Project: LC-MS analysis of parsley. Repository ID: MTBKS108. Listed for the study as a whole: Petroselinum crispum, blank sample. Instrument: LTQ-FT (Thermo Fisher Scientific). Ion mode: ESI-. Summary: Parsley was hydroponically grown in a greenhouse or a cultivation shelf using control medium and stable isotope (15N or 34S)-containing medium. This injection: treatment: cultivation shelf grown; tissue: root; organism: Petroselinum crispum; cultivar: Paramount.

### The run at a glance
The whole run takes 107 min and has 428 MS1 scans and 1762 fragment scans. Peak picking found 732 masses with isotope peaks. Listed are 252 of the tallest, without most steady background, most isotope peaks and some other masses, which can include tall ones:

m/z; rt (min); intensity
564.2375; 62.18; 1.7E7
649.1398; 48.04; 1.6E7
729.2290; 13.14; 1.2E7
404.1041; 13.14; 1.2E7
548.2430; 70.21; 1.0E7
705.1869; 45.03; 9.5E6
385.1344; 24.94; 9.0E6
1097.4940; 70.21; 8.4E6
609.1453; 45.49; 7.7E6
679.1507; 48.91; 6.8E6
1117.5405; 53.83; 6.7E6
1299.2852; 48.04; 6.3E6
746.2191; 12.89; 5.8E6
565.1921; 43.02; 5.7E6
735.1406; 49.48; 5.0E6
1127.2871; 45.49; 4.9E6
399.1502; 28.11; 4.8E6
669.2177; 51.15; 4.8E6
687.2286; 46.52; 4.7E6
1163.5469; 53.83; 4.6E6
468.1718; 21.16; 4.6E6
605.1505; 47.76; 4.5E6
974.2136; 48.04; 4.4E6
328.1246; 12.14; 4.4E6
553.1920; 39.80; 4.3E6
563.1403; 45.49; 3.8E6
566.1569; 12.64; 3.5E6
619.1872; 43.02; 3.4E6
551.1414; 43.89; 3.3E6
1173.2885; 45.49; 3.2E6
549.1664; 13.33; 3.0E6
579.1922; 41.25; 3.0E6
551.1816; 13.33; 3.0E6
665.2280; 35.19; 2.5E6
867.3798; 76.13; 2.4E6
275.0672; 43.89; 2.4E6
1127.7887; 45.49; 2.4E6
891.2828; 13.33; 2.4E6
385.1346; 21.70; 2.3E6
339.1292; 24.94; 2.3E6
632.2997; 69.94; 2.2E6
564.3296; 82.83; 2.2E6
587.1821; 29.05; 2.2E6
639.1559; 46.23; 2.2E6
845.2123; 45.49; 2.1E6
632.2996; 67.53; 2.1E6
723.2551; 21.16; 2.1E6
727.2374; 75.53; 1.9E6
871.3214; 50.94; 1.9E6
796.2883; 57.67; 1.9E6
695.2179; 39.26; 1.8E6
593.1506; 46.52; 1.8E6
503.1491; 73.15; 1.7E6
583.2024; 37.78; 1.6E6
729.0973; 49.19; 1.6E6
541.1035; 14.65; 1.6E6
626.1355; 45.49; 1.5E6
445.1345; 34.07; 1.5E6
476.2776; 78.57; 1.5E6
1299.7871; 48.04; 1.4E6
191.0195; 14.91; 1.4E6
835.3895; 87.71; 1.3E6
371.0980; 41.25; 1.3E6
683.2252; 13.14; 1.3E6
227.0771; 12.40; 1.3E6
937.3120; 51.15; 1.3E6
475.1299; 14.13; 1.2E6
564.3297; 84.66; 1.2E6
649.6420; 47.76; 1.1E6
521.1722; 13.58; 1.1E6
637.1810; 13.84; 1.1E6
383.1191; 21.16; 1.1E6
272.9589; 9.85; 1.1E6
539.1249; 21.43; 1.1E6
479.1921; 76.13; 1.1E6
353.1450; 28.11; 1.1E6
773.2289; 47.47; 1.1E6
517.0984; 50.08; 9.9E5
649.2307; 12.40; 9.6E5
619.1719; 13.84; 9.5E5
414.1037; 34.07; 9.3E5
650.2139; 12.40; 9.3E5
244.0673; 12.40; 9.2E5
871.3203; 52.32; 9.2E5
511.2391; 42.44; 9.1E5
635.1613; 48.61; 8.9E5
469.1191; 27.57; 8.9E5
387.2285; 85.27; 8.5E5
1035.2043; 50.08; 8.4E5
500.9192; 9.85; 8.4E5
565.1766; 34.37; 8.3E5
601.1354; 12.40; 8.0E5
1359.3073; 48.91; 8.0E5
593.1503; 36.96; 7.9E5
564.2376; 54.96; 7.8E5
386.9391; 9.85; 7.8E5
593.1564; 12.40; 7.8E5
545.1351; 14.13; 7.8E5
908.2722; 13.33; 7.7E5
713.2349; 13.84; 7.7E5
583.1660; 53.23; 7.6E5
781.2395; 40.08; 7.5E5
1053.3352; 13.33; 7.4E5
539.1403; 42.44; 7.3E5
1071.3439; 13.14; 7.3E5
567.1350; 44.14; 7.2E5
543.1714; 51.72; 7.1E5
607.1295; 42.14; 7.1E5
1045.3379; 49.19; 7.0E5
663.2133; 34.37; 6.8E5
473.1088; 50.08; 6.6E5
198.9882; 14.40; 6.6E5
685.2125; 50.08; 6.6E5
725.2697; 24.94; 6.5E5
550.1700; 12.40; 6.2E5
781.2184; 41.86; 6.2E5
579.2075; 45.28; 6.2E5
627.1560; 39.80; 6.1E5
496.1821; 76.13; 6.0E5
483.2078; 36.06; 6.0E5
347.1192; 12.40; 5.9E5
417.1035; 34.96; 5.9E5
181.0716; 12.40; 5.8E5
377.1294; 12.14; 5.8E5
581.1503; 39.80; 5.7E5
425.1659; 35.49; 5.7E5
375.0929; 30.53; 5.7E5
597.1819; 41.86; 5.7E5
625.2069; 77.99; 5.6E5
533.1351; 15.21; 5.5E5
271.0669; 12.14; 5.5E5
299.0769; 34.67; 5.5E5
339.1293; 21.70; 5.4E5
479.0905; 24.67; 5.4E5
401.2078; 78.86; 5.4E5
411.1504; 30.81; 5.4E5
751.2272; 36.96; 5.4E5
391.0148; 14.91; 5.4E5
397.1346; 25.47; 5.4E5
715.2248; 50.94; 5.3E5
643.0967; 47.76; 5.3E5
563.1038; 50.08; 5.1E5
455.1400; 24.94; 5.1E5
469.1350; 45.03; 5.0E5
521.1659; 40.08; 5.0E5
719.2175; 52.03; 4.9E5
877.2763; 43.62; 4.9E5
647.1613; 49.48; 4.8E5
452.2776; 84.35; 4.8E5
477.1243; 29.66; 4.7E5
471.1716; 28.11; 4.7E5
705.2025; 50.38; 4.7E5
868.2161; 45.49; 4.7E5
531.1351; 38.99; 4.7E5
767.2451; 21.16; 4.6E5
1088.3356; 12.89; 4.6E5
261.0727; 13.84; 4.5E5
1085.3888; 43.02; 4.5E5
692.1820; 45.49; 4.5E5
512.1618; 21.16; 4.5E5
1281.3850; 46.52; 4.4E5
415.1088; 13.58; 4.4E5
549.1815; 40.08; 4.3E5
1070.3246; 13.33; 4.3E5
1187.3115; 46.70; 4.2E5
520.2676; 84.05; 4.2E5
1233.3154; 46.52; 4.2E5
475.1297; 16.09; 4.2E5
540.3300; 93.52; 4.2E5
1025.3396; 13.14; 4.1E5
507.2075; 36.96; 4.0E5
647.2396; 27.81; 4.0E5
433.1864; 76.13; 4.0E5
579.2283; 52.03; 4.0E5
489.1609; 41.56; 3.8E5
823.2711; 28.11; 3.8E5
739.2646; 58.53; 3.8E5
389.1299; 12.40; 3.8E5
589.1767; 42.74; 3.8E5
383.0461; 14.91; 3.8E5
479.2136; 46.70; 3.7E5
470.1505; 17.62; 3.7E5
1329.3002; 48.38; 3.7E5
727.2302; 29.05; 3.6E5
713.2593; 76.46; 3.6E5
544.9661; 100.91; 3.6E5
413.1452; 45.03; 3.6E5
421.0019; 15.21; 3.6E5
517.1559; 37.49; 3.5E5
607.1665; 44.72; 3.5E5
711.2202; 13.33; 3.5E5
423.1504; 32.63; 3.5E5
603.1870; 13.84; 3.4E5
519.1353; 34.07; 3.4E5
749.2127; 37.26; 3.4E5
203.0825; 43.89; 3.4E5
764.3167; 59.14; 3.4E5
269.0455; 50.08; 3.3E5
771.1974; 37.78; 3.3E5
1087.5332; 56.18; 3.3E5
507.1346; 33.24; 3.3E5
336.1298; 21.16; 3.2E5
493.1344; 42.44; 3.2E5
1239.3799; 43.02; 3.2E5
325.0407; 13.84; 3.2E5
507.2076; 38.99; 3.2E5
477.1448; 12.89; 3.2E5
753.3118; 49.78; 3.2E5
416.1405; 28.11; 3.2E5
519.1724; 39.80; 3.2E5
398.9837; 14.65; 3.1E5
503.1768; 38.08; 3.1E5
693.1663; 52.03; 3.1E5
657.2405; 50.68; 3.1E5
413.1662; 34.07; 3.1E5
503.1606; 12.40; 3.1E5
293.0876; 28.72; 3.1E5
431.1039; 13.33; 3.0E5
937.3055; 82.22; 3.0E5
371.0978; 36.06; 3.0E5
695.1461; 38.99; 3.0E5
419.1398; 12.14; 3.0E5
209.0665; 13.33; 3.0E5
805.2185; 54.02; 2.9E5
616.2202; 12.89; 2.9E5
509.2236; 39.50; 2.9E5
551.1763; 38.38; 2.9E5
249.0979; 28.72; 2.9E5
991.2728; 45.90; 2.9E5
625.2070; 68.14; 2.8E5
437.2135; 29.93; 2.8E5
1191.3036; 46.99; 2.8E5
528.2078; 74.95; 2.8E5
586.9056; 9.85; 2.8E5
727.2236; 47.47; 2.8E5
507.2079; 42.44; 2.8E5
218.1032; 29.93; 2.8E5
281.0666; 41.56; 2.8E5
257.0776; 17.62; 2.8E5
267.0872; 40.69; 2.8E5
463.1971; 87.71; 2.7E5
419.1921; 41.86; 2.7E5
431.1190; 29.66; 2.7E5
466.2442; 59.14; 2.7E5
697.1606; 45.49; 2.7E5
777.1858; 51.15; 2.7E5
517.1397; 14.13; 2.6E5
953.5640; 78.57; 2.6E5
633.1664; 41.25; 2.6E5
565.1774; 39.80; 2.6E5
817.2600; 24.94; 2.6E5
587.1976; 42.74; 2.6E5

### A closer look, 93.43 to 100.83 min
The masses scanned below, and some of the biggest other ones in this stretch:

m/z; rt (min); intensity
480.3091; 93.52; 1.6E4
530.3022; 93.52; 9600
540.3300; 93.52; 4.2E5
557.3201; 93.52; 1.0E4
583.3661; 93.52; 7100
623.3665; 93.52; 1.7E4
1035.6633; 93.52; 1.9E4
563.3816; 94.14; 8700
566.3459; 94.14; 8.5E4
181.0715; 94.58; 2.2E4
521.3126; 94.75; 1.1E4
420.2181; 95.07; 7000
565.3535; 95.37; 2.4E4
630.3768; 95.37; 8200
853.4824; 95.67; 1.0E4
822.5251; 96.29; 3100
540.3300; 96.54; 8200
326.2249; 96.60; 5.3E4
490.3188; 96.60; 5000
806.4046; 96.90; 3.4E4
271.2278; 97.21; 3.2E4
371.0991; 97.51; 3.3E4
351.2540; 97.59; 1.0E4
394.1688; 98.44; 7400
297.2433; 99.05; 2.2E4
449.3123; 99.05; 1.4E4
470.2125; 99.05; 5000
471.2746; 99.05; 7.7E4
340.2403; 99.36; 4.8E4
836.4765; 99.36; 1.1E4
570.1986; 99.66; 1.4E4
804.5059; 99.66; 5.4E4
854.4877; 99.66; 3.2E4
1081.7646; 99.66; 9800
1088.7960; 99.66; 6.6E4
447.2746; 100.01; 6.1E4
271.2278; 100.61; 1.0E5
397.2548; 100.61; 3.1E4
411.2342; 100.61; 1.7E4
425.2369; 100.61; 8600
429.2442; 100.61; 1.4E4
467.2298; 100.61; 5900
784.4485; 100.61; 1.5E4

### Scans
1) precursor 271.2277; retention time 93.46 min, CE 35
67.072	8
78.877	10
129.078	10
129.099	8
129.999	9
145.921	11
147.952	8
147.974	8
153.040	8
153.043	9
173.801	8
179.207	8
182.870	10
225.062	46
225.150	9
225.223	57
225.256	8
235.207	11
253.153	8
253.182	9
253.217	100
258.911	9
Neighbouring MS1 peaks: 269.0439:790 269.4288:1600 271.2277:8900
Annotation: Composition C16H31O3-; not identified further. Likely class: Fatty Acyls.
Peak assignments: m/z 253.217 C16H29O2- (loss of H2O); m/z 235.207 C16H27O- (loss of 2 H2O); m/z 225.223 C15H29O- (loss of CH2O2)

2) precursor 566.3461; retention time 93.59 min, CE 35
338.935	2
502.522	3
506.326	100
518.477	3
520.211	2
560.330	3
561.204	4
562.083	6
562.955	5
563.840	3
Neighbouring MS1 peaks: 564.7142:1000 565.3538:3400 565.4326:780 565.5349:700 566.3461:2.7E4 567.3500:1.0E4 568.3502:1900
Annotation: Mass differences fit C2H4O2 to 506.326. Tentative formulas, best first: C27H53NO9P-, score 0.23. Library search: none.

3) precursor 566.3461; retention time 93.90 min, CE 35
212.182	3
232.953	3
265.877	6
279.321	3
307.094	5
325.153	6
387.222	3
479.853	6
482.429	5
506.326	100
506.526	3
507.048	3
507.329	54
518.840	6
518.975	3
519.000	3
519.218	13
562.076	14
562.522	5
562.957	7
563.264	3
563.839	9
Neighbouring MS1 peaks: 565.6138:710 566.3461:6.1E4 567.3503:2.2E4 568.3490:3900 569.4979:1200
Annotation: Best ion formula, uncertain: C27H53NO9P-. This scan alone may not settle the call.
Peak assignments: m/z 506.326 C25H49NO7P- (loss of C2H4O2); m/z 307.094 C12H20O7P-

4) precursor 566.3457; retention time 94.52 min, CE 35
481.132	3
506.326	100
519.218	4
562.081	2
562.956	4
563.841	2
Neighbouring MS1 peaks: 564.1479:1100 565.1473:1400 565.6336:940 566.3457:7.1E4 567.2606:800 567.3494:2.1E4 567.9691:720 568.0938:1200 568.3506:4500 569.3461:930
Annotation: C27H53NO9P-; most likely C26H52NO7P as [M+HCOO]-. No structure assigned. Likely class: Glycerophospholipids.
Peak assignments: m/z 506.326 C25H49NO7P- (loss of C2H4O2)

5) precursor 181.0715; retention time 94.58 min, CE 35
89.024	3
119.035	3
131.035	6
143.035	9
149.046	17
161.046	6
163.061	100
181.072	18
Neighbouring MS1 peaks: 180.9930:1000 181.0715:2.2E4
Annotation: [M-H]- of C6H14O6; probably Mannitol, OCC(O)C(O)C(O)C(O)CO or a near isomer. Likely class: Organooxygen compounds.
Peak assignments: m/z 181.072 precursor; m/z 163.061 C6H11O5- (loss of H2O); m/z 149.046 C5H9O5- (loss of CH4O); m/z 131.035 C5H7O4-

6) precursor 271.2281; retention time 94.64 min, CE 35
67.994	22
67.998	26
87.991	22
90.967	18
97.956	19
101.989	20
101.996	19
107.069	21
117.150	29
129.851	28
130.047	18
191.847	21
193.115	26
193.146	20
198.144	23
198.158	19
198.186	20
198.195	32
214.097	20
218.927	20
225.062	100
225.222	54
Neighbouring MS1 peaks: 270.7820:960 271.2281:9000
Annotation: Best ion formula, uncertain: C16H31O3-. Some main peaks are unassigned, so the spectrum may be mixed.

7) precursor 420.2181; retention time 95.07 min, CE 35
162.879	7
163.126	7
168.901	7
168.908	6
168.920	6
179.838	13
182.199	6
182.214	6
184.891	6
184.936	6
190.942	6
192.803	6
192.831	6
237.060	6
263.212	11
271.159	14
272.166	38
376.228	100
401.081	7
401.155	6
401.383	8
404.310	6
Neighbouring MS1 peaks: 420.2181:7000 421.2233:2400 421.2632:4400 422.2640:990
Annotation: Best ion formula, uncertain: C26H30NO4-.
Peak assignments: m/z 376.228 C25H30NO2- (loss of CO2); m/z 272.166 C17H22NO2-; m/z 271.159 C17H21NO2-•

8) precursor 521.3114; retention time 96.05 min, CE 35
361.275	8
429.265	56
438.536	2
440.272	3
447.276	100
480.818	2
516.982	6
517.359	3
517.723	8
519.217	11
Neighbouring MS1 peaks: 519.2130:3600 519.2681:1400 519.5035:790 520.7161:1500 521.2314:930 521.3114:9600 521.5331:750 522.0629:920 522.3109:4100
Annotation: Tentative formulas, best first: C29H45O8-, score 0.82. The first would be C29H46O8 as [M-H]-. Under C29H45O8-: assigned product ions: 447.276 C26H39O6-, 429.265 C26H37O5-, 361.275 C23H37O3-. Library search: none.

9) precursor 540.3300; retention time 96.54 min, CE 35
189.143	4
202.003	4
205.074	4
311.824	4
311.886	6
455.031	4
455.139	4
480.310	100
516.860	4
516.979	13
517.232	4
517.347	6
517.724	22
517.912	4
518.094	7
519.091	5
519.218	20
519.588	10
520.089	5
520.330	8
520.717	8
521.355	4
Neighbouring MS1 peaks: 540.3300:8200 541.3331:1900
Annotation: Composition C25H51NO9P-; not identified further.
Peak assignments: m/z 480.310 C23H47NO7P- (loss of C2H4O2)

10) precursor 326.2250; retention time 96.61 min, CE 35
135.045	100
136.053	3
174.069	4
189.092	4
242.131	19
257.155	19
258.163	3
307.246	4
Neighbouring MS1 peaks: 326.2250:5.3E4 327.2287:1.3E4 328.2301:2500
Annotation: Tentative formulas, best first: C18H33NO2P-, score 0.18. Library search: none.

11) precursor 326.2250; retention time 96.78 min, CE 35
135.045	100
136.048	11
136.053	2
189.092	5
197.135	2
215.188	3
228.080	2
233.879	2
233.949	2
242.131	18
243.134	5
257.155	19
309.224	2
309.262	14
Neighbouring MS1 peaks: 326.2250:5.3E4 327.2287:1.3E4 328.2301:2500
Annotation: Tentative formulas, best first: C18H33NO2P-, score 0.17. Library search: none.

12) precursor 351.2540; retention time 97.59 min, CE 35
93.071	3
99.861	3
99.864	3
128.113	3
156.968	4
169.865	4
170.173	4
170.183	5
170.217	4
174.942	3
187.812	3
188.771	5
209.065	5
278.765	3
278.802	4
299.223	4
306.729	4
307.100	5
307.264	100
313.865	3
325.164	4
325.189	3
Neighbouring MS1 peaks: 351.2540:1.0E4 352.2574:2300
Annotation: C21H35O4-; most likely C21H36O4 as [M-H]-. No structure assigned.
Peak assignments: m/z 307.264 C20H35O2- (loss of CO2)
Candidates for C21H36O4 [M-H]-, with the chance of each: 2-(hexadec-7-enyl)-3-itaconic acid, C=C(C(=O)O)C(CCCCCCC=CCCCCCCCC)C(=O)O (0.13); 2-[(Z)-hexadec-7-enyl]-3-methylbut-2-enedioic acid, CCCCCCCCC=CCCCCCCC(C(=O)O)=C(C)C(=O)O (0.08); 2-hexadec-4-enyl-3-methylidenebutanedioic acid, C=C(C(=O)O)C(CCCC=CCCCCCCCCCCC)C(=O)O (0.03); something else (0.76)

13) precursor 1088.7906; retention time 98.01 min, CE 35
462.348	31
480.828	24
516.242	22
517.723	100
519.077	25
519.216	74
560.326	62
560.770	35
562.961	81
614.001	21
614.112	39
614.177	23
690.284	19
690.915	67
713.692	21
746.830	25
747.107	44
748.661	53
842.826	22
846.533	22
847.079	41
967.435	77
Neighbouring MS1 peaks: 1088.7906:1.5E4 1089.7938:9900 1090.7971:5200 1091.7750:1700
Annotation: Best ion formula, uncertain: C63H111NO11P-. Some main peaks are unassigned, so the spectrum may be mixed.

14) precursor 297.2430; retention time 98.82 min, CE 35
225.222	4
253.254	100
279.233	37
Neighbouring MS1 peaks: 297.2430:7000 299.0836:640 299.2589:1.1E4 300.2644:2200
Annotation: Composition C18H33O3-; not identified further. Likely class: Fatty Acyls.
Peak assignments: m/z 279.233 C18H31O2- (loss of H2O); m/z 253.254 C17H33O- (loss of CO2)

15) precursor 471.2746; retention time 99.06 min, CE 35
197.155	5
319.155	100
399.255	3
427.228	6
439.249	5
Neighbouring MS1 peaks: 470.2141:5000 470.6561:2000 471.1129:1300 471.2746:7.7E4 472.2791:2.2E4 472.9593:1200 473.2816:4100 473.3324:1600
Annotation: Best ion formula, uncertain: C28H39O6-.
Peak assignments: m/z 439.249 C27H35O5- (loss of CH4O); m/z 319.155 C18H23O5-; m/z 197.155 C12H21O2-

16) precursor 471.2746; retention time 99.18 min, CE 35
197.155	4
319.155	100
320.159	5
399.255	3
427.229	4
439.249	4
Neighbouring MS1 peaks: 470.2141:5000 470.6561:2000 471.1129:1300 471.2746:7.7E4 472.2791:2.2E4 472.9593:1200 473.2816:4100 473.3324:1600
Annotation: Best ion formula, uncertain: C28H39O6-.
Peak assignments: m/z 319.155 C18H23O5-; m/z 197.155 C12H21O2-

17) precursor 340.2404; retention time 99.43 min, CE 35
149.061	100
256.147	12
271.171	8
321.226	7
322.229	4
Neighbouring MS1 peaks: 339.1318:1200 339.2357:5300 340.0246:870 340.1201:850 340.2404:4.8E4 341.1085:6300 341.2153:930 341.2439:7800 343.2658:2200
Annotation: Tentative formulas, best first: C19H35NO2P-, score 0.24. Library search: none.

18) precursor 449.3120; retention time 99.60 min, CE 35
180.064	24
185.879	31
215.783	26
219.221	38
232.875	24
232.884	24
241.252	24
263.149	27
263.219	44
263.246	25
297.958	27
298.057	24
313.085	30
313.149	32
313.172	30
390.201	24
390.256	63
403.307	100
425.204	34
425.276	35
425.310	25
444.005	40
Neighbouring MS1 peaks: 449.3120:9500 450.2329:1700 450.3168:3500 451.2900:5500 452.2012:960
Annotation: Best ion formula, uncertain: C23H45O8-. Some main peaks are unassigned, so the spectrum may be mixed.

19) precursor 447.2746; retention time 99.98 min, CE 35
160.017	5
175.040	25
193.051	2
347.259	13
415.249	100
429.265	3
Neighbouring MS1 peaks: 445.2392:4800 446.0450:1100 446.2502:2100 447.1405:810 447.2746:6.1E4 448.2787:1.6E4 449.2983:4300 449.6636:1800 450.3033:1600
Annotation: [M-H]- of C26H40O6; a weak lead is 16-feruloyloxypalmitic acid, COc1cc(C=CC(=O)OCCCCCCCCCCCCCCCC(=O)O)ccc1O or something close to it.
Peak assignments: m/z 415.249 C25H35O5- (loss of CH4O); m/z 347.259 C22H35O3-; m/z 175.040 C10H7O3-
Candidates for C26H40O6 [M-H]-, with the chance of each: 16-feruloyloxypalmitic acid, COc1cc(C=CC(=O)OCCCCCCCCCCCCCCCC(=O)O)ccc1O (0.24); something else (0.76)

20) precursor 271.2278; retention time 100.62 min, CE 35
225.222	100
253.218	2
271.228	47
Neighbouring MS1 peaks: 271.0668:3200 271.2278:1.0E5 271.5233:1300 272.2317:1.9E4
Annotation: Composition C16H31O3-; not identified further. Likely class: Fatty Acyls.
Peak assignments: m/z 271.228 precursor; m/z 225.222 C15H29O- (loss of CH2O2)

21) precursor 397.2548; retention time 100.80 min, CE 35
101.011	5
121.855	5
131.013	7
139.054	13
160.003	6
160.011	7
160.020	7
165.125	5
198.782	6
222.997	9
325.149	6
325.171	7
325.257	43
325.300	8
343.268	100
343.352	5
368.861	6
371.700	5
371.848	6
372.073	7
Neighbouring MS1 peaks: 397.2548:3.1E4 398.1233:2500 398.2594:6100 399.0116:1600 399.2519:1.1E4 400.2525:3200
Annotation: Tentative formulas, best first: C20H42ClO3S-, score 0.10. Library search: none.

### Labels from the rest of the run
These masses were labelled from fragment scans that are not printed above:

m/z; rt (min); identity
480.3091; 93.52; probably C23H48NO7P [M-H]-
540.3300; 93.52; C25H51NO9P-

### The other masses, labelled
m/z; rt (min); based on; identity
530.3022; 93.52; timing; probably [M+Cl]- of the molecule that gives 540.3300 (C24H50NO7P)
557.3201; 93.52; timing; probably [M+NO3]- of the molecule that gives 540.3300 (C24H50NO7P)
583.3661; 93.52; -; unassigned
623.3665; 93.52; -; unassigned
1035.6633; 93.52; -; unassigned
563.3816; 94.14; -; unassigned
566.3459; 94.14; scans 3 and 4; probably C26H52NO7P [M+HCOO]-
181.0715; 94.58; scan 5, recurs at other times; likely Mannitol or an isomer, C6H14O6 [M-H]- (perhaps background, or a peak's tail)
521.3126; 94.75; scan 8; unassigned
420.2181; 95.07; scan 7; tentatively C26H30NO4-
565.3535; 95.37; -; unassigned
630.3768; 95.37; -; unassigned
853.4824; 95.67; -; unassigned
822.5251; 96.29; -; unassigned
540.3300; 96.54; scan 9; C25H51NO9P-
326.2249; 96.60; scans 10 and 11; unassigned
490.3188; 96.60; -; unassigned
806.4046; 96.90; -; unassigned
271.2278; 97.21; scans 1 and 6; C16H31O3-
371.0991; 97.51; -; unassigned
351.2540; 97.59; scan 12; probably C21H36O4 [M-H]-
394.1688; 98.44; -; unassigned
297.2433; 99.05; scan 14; C18H33O3-
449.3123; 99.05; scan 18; tentatively C23H45O8- (the spectrum may be mixed)
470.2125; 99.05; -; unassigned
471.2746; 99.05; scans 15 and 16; tentatively C28H39O6-
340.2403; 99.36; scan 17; unassigned
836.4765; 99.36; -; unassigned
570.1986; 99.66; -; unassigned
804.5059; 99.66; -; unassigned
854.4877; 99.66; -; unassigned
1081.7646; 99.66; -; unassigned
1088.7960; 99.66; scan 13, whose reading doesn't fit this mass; unassigned
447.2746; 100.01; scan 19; tentatively 16-feruloyloxypalmitic acid or an isomer, C26H40O6 [M-H]-
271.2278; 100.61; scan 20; C16H31O3-
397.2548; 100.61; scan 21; unassigned
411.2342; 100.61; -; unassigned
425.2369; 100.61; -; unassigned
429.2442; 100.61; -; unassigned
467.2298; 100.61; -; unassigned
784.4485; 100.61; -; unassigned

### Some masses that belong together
- At 93.52 min, 3 masses probably come from one molecule, C24H50NO7P: 540.3300 [M+HCOO]-, 530.3022 [M+Cl]- and 557.3201 [M+NO3]-.